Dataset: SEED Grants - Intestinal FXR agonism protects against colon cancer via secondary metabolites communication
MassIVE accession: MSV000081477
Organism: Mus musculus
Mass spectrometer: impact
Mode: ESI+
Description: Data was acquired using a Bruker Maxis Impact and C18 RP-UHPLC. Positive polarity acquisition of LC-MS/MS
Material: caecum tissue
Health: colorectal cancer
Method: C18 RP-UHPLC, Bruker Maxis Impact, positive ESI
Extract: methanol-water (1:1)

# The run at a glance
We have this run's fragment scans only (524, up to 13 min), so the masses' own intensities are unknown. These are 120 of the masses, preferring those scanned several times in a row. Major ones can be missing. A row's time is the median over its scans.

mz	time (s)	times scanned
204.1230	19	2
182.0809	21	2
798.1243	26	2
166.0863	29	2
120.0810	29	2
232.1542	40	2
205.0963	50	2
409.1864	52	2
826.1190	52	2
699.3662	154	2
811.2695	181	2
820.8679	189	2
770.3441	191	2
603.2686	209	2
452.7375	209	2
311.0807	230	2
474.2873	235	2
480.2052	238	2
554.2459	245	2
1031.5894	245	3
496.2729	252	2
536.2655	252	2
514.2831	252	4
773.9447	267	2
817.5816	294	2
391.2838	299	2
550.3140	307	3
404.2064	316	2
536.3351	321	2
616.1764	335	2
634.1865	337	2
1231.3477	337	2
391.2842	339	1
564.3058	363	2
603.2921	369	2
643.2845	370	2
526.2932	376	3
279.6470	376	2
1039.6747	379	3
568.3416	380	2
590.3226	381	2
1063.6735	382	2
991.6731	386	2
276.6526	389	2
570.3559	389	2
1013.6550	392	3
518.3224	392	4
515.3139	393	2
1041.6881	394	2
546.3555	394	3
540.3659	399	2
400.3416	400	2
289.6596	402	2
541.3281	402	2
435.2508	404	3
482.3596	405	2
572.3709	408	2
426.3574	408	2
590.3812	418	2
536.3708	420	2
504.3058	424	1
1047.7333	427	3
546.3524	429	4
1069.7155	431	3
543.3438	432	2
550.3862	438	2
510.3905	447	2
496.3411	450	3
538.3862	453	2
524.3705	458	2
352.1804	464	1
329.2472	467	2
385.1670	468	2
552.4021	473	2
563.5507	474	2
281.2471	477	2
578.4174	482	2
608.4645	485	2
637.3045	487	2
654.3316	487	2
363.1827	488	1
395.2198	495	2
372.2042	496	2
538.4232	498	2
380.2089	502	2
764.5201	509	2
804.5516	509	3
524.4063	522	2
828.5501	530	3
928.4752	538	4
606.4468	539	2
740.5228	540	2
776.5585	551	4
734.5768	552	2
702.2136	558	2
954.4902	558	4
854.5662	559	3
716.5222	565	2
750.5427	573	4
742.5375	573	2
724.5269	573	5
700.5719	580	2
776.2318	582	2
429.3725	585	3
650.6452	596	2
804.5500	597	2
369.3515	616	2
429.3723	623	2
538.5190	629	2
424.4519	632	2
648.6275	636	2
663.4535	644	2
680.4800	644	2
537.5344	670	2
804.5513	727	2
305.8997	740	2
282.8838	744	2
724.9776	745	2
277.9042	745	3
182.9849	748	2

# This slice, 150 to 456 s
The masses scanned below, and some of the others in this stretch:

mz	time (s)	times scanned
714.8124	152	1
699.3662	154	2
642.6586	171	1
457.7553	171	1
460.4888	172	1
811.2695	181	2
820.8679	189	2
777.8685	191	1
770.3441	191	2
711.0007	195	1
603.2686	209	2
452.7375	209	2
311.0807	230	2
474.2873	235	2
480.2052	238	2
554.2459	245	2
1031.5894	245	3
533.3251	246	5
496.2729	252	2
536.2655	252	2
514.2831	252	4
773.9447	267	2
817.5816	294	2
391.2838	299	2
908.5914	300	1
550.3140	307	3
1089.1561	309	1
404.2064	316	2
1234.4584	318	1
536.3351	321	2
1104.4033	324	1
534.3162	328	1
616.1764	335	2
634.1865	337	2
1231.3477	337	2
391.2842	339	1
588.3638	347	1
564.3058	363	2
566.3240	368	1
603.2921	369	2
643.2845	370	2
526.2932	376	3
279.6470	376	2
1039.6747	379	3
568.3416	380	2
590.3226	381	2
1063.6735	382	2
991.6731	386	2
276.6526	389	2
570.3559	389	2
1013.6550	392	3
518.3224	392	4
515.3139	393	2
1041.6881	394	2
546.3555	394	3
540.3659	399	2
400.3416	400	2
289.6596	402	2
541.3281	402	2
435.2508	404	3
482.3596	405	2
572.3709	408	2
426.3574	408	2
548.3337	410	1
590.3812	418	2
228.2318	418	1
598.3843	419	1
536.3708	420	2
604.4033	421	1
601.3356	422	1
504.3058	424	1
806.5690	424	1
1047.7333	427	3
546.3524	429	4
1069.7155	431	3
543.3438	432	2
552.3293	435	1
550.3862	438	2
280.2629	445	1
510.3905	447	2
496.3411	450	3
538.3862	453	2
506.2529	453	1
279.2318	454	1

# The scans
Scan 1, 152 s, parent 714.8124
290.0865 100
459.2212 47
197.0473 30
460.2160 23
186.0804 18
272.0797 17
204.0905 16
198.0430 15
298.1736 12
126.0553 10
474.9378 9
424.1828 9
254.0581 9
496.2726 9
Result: Low-mass fragments fit 126.0553 C6H8NO2+. No formula scored well. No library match.

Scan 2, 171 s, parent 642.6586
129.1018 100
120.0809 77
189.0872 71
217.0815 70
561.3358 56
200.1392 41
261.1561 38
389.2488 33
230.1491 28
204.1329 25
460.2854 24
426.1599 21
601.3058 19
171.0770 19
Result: Low-mass fragments fit 171.0770 C7H11N2O3+, 120.0809 C8H10N+. Often a marker: 120.0809 (phenylalanine immonium); isomers are possible. No formula scored well. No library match.

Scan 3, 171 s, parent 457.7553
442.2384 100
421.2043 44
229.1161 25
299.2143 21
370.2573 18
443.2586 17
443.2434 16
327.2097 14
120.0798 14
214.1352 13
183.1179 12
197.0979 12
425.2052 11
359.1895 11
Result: No formula scored well. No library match.

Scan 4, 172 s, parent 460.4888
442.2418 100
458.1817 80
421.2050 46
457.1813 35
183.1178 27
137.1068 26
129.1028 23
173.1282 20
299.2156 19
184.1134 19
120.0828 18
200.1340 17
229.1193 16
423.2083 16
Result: Low-mass fragments fit 137.1068 C8H13N2+, 129.1028 C6H13N2O+. No formula scored well. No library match.

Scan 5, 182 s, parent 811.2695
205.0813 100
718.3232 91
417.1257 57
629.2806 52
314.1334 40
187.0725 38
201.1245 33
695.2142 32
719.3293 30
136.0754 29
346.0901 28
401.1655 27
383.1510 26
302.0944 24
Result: No formula scored well. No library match.

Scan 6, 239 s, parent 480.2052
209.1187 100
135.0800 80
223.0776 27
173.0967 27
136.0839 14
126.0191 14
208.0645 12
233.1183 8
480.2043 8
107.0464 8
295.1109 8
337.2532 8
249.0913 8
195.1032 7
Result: Low-mass fragments fit 126.0191 C5H4NO3+. No formula scored well. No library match.

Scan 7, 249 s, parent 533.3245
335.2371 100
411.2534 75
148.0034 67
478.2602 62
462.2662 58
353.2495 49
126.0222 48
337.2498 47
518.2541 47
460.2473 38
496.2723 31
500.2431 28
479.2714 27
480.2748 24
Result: C26H49N2O7S+; most likely C26H45NO7S as [M+NH4]+. No structure assigned. (p = 0.90). Likely class: Steroids and steroid derivatives. A better scan would help confirm this.
Peaks: 479.2714: C26H41NO5S+•; 462.2662: C26H40NO4S+; 411.2534: C18H39N2O6S+; 337.2498: C19H33N2O3+; 126.0222: C2H8NO3S+
Candidates for C26H45NO7S [M+NH4]+, with the chance of each: taurohyocholic acid, CC(CCC(=O)NCCS(=O)(=O)O)C1CCC2C3C(O)C(O)C4CC(O)CCC4(C)C3CCC12C: 0.24; CC(CCC(=O)NCCS(=O)(=O)O)C1CCC2C3(O)CCC4CC(O)CCC4(C)C3CC(O)C12C: 0.05; CC(CCC(=O)NCCS(=O)(=O)O)C1CCC2(O)C3C(O)CC4CC(O)CCC4(C)C3CCC12C: 0.04; none of these: 0.67

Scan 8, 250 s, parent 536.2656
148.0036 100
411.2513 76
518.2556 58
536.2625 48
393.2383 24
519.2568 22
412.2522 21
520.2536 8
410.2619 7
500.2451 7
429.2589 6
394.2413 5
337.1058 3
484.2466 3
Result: Tentatively CC(CCC(=O)NCCS(=O)(=O)O)C1CCC2C3C(O)CC4CC(O)CCC4(C)C3CC(=O)C12C or a related isomer (C26H43NO7S, [M+Na]+). (p = 0.62). Likely class: Steroids and steroid derivatives.
Peaks: 536.2625: C26H43NNaO7S+ (precursor); 518.2556: C26H41NNaO6S+; 411.2513: C24H36NaO4+

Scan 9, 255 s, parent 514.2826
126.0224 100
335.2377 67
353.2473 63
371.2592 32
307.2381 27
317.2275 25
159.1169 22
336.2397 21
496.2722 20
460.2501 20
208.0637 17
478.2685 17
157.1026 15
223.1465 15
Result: Appears at about the same time as scan 8, and together they fit one molecule, C26H43NO7S, as [M+Na]+ there and [M+H]+ here. Going by this scan only: [M+H]+ of C26H43NO7S; best candidate, uncertain: 7-oxo-taurodeoxycholate, CC(CCC(=O)NCCS(=O)(=O)O)C1CCC2C3C(=O)CC4CC(O)CCC4(C)C3CC(O)C12C. (p = 0.63). Likely class: Steroids and steroid derivatives.
Peaks: 496.2722: C26H42NO6S+; 460.2501: C26H38NO4S+; 371.2592: C24H35O3+; 353.2473: C24H33O2+; 335.2377: C24H31O+; 317.2275: C24H29+; 208.0637: C7H14NO4S+; 159.1169: C12H15+; 126.0224: C2H8NO3S+
Candidates for C26H43NO7S [M+H]+, with the chance of each: 7-oxo-taurodeoxycholate, CC(CCC(=O)NCCS(=O)(=O)O)C1CCC2C3C(=O)CC4CC(O)CCC4(C)C3CC(O)C12C: 0.63; none of these: 0.37

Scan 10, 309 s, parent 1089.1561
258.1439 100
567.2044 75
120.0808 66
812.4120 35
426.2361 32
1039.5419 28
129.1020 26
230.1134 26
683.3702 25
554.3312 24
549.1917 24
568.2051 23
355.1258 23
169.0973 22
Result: Low-mass fragments fit 169.0973 C8H13N2O2+, 129.1020 C6H13N2O+, 120.0808 C8H10N+. Often a marker: 120.0808 (phenylalanine immonium); isomers are possible. No formula scored well. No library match.

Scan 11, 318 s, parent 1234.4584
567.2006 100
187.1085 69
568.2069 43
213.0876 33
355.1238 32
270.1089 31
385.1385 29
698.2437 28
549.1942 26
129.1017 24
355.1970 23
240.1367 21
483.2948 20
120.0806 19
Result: Low-mass fragments fit 120.0806 C8H10N+. Often a marker: 120.0806 (phenylalanine immonium); isomers are possible. No formula scored well. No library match.

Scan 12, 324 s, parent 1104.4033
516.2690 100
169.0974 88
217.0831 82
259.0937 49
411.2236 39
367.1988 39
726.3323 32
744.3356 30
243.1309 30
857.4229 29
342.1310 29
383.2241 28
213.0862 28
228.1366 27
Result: Low-mass fragments fit 169.0974 C8H13N2O2+. No formula scored well. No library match.

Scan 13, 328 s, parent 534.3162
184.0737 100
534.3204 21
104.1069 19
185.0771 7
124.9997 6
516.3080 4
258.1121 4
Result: A weak lead: PC 18:2, C26H48NO8P, [M+H]+. (p = 0.55).
Peaks: 534.3204: C26H49NO8P+ (precursor); 184.0737: C5H15NO4P+; 124.9997: C2H6O4P+; 104.1069: C5H14NO+

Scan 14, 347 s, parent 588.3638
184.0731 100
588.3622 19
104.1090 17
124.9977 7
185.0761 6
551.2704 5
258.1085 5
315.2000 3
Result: Probably PC 22:3, C30H54NO8P, as [M+H]+. A better scan would help confirm this. (p = 0.73).
Peaks: 588.3622: C30H55NO8P+ (precursor); 184.0731: C5H15NO4P+

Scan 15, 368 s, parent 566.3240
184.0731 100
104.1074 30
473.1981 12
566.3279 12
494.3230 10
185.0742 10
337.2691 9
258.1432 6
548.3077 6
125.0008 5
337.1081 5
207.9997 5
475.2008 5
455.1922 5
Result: Tentative composition C30H49NO7P+. (p = 0.61).
Peaks: 566.3279: C30H49NO7P+ (precursor); 207.9997: C5H7NO6P+; 184.0731: C5H15NO4P+; 125.0008: C2H6O4P+; 104.1074: C5H14NO+

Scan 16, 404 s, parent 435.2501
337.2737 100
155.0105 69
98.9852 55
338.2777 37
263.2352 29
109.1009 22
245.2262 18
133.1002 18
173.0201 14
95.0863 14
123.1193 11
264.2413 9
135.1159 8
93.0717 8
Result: Probably LPA 18:2, C21H39O7P, as [M+H]+. A better scan would help confirm this. (p = 0.71).
Peaks: 337.2737: C21H37O3+; 245.2262: C18H29+; 173.0201: C3H10O6P+; 155.0105: C3H8O5P+; 109.1009: C8H13+; 98.9852: H4O4P+; 95.0863: C7H11+

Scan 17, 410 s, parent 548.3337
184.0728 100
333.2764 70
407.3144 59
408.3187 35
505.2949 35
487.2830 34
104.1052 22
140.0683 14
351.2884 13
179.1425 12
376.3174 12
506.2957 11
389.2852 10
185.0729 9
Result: Tentative composition C27H51NO8P+. (p = 0.86). Likely class: Glycerophospholipids.
Peaks: 487.2830: C25H44O7P+; 407.3144: C25H43O4+; 351.2884: C22H39O3+; 184.0728: C5H15NO4P+; 179.1425: C12H19O+

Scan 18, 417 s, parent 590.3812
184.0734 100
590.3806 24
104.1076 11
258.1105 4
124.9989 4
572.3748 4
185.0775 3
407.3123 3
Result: C30H57NO8P+; most likely C30H56NO8P as [M+H]+. No structure assigned. (p = 0.98). Likely class: Glycerophospholipids.
Peaks: 590.3806: C30H57NO8P+ (precursor); 258.1105: C8H21NO6P+; 184.0734: C5H15NO4P+; 104.1076: C5H14NO+
Candidates for C30H56NO8P [M+H]+, with the chance of each: CCCCCc1oc(CCCCCCCCCCC(=O)OCC(O)COP(=O)([O-])OCC[N+](C)(C)C)c(C)c1C (in silico): 0.13; CCCCCc1oc(CCCCCCCCCCC(=O)OC(CO)COP(=O)([O-])OCC[N+](C)(C)C)c(C)c1C (in silico): 0.07; none of these: 0.80

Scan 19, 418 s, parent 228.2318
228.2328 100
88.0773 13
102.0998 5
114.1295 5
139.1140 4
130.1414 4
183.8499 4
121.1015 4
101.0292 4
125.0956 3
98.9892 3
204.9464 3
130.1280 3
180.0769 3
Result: Ion formula C14H30NO+; adduct and structure open. A better scan would help confirm this.

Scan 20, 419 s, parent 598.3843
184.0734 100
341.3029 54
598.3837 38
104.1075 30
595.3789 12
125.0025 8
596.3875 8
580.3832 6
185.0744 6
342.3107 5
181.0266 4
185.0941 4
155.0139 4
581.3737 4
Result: Level 3: LPC 24:5 | C32H56NO7P | [M+H]+.
Peaks: 598.3837: C32H57NO7P+ (precursor); 184.0734: C5H15NO4P+; 181.0266: C5H10O5P+; 104.1075: C5H14NO+

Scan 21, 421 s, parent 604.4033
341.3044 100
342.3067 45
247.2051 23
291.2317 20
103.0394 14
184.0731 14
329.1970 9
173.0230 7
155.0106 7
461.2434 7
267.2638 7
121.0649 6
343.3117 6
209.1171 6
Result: [M+NH4]+ of C31H54O10; best candidate, uncertain: CCCCCCCCCc1ccc(OCCOCCOCCOCCOCCOCCOCCOCC(=O)O)cc1. A better scan would help confirm this. (p = 0.50).
Peaks: 341.3044: C21H41O3+; 329.1970: C17H29O6+; 291.2317: C19H31O2+; 247.2051: C17H27O+; 209.1171: C12H17O3+; 121.0649: C8H9O+; 103.0394: C4H7O3+
Candidates for C31H54O10 [M+NH4]+, with the chance of each: CCCCCCCCCc1ccc(OCCOCCOCCOCCOCCOCCOCCOCC(=O)O)cc1: 0.50; CCC(C)CCC(CC)c1ccc(OCCOCCOCCOCCOCCOCCOCCOCC(=O)O)cc1: 0.05; none of these: 0.45

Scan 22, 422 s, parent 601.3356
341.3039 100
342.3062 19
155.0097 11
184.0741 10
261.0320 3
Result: Probably LPI 18:0, C27H53O12P, as [M+H]+. (p = 0.76).
Peaks: 341.3039: C21H41O3+; 155.0097: C3H8O5P+

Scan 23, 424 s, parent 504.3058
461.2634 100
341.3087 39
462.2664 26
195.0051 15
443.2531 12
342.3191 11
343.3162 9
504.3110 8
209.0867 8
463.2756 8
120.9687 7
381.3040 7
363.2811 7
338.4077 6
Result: A weak lead: LPE 18:0, C23H48NO7P, [M+Na]+. A better scan would help confirm this. (p = 0.64).
Peaks: 504.3110: C23H48NNaO7P+ (precursor); 461.2634: C21H43NaO7P+; 443.2531: C21H41NaO6P+; 120.9687: C2H2O4P+

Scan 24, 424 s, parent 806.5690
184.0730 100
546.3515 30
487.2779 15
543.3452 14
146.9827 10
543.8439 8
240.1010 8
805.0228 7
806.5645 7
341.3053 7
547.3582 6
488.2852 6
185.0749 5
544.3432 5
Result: C46H81NO8P+; most likely C46H80NO8P as [M+H]+. No structure assigned. (p = 0.88). Likely class: Glycerophospholipids. A better scan would help confirm this.
Peaks: 806.5645: C46H81NO8P+ (precursor); 543.3452: C29H52O7P+; 341.3053: C21H41O3+; 184.0730: C5H15NO4P+

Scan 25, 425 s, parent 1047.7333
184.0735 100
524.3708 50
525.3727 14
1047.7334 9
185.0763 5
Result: Tentative composition C52H109N2O14P2+. (p = 0.80). Likely class: Glycerophospholipids.
Peaks: 1047.7334: C52H109N2O14P2+ (precursor); 184.0735: C5H15NO4P+

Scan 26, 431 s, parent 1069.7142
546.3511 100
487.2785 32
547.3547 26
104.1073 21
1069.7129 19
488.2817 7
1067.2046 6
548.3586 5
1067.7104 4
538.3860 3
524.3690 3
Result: Ion formula C52H108N2NaO14P2+; adduct and structure open. Some main peaks are unassigned, so the spectrum may be mixed.

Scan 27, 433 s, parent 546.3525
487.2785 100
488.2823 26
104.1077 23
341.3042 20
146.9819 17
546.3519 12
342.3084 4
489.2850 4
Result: Lipid LPC 18:0 (C26H54NO7P, [M+Na]+), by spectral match. The spectrum gives chain length, not branching or attachment site. Compound class: lysophosphatidylcholine.
Peaks: 546.3519: C26H54NNaO7P+ (precursor); 487.2785: C23H45NaO7P+; 341.3042: C21H41O3+; 146.9819: C2H5NaO4P+; 104.1077: C5H14NO+

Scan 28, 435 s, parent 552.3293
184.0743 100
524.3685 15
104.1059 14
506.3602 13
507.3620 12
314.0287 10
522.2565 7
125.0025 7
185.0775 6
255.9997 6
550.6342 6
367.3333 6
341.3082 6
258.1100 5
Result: Tentative composition C26H51NO9P+. (p = 0.80).
Peaks: 258.1100: C8H21NO6P+; 184.0743: C5H15NO4P+

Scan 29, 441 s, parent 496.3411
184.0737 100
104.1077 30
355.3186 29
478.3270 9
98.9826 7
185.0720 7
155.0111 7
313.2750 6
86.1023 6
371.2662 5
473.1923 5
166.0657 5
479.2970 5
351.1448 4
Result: Ion formula C24H51NO7P+; adduct and structure open. A better scan would help confirm this. (p = 0.95).
Peaks: 313.2750: C19H37O3+; 184.0737: C5H15NO4P+; 166.0657: C12H8N+; 155.0111: C3H8O5P+; 104.1077: C5H14NO+

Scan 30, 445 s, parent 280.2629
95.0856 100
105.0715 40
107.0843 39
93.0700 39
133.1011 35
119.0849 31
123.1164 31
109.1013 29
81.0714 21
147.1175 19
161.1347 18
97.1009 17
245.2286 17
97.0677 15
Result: Probably FA 18:2 amide, C18H33NO, as [M+H]+. (p = 0.73).
Peaks: 147.1175: C11H15+; 133.1011: C10H13+; 123.1164: C9H15+; 119.0849: C9H11+; 109.1013: C8H13+; 97.1009: C7H13+; 95.0856: C7H11+; 93.0700: C7H9+

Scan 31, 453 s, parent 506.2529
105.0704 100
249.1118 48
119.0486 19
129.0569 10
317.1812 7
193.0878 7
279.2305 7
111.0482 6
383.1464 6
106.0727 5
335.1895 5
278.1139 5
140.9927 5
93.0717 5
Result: Tentatively Cc1ccc(C2OCC(C3OC(c4ccc(C)cc4)OC4COC(c5ccc(C)cc5)OC43)O2)cc1 or a related isomer (C30H32O6, [M+NH4]+). (p = 0.50).
Peaks: 249.1118: C14H17O4+; 119.0486: C8H7O+; 105.0704: C8H9+
Candidates for C30H32O6 [M+NH4]+, with the chance of each: Cc1ccc(C2OCC(C3OC(c4ccc(C)cc4)OC4COC(c5ccc(C)cc5)OC43)O2)cc1: 0.19; none of these: 0.81

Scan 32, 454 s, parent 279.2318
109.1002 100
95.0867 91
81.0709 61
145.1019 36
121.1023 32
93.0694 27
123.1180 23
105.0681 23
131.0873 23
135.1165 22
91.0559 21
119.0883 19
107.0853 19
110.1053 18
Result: Ion formula C18H31O2+; adduct and structure open. A better scan would help confirm this.

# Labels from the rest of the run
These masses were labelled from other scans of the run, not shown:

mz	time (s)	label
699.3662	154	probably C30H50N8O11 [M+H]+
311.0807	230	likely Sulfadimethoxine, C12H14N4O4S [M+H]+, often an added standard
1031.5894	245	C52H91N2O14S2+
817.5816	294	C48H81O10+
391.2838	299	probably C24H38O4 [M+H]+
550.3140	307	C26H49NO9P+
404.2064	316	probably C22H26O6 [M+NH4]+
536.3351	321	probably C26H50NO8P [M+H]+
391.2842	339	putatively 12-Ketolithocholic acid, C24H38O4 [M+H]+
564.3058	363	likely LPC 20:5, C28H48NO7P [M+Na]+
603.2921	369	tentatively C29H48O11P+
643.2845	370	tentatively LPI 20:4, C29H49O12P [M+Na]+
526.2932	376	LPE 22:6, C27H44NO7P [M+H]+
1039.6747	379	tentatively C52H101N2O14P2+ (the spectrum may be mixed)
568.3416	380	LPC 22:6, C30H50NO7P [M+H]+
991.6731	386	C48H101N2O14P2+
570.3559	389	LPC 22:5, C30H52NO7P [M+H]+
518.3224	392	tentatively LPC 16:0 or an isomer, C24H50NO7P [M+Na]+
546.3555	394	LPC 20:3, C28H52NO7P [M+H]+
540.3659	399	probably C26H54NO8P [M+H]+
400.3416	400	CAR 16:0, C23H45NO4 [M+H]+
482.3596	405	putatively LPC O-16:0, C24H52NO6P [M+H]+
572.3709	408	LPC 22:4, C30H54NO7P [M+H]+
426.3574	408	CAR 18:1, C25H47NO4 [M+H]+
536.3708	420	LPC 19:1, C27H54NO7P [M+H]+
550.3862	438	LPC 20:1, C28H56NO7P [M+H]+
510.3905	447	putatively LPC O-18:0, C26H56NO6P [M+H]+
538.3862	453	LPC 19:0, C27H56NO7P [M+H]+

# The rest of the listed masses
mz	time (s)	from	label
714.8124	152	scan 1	not assigned
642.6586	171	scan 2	not assigned
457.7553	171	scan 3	not assigned
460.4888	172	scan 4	not assigned
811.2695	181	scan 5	not assigned
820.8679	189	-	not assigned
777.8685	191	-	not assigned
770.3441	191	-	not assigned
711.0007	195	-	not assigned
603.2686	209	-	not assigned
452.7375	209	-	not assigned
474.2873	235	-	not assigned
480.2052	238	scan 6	not assigned
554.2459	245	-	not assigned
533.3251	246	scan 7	probably C26H45NO7S [M+NH4]+
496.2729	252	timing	probably [M+H-H2O]+ of the molecule that gives 514.2831 (tentatively 7-oxo-taurodeoxycholate)
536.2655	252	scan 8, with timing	tentatively CC(CCC(=O)NCCS(=O)(=O)O)C1CCC2C3C(O)CC4CC(O)CCC4(C)C3CC(=O)C12C or an isomer, C26H43NO7S [M+Na]+, though it may just be [M+Na]+ of the molecule that gives 514.2831 (tentatively 7-oxo-taurodeoxycholate)
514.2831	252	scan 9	tentatively 7-oxo-taurodeoxycholate, C26H43NO7S [M+H]+
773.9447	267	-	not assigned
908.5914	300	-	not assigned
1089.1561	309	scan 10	not assigned
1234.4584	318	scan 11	not assigned
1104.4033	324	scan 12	not assigned
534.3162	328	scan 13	tentatively PC 18:2, C26H48NO8P [M+H]+
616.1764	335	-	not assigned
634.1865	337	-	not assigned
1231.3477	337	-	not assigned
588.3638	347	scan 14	likely PC 22:3, C30H54NO8P [M+H]+
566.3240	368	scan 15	tentatively C30H49NO7P+
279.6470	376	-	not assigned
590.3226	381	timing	probably [M+Na]+ of the molecule that gives 568.3416 (LPC 22:6)
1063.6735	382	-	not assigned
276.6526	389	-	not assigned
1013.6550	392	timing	probably [2M+Na]+ of the molecule that gives 518.3224 (tentatively LPC 16:0 or an isomer)
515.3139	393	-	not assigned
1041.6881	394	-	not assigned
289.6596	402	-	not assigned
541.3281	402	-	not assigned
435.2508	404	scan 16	likely LPA 18:2, C21H39O7P [M+H]+
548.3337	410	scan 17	tentatively C27H51NO8P+
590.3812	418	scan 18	probably C30H56NO8P [M+H]+
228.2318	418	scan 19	probably C14H30NO+
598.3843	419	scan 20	LPC 24:5, C32H56NO7P [M+H]+
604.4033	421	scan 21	tentatively CCCCCCCCCc1ccc(OCCOCCOCCOCCOCCOCCOCCOCC(=O)O)cc1, C31H54O10 [M+NH4]+, usually a lab contaminant
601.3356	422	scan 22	likely LPI 18:0, C27H53O12P [M+H]+
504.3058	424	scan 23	tentatively LPE 18:0, C23H48NO7P [M+Na]+
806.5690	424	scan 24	probably C46H80NO8P [M+H]+
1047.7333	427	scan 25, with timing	probably [2M+H]+ of the molecule that gives 546.3524 (putatively LPC 18:0)
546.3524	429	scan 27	putatively LPC 18:0, C26H54NO7P [M+Na]+
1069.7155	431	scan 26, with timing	probably [2M+Na]+ of the molecule that gives 546.3524 (putatively LPC 18:0)
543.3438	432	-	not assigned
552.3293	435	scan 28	tentatively C26H51NO9P+
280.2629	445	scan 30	likely FA 18:2 amide, C18H33NO [M+H]+
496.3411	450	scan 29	probably C24H51NO7P+
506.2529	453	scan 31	tentatively Cc1ccc(C2OCC(C3OC(c4ccc(C)cc4)OC4COC(c5ccc(C)cc5)OC43)O2)cc1 or an isomer, C30H32O6 [M+NH4]+, usually a lab contaminant
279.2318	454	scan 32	probably C18H31O2+

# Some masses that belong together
- At 252 s, 2 masses probably come from one molecule, tentatively 7-oxo-taurodeoxycholate (C26H43NO7S): 514.2831 [M+H]+ and 496.2729 [M+H-H2O]+.
- At 380 s, 2 masses probably come from one molecule, LPC 22:6 (C30H50NO7P): 568.3416 [M+H]+ and 590.3226 [M+Na]+.
- At 392 s, 2 masses probably come from one molecule, tentatively LPC 16:0 or an isomer (C24H50NO7P): 518.3224 [M+Na]+ and 1013.6550 [2M+Na]+.
- At 429 s, 3 masses probably come from one molecule, putatively LPC 18:0 (C26H54NO7P): 546.3524 [M+Na]+, 1047.7333 [2M+H]+ and 1069.7155 [2M+Na]+.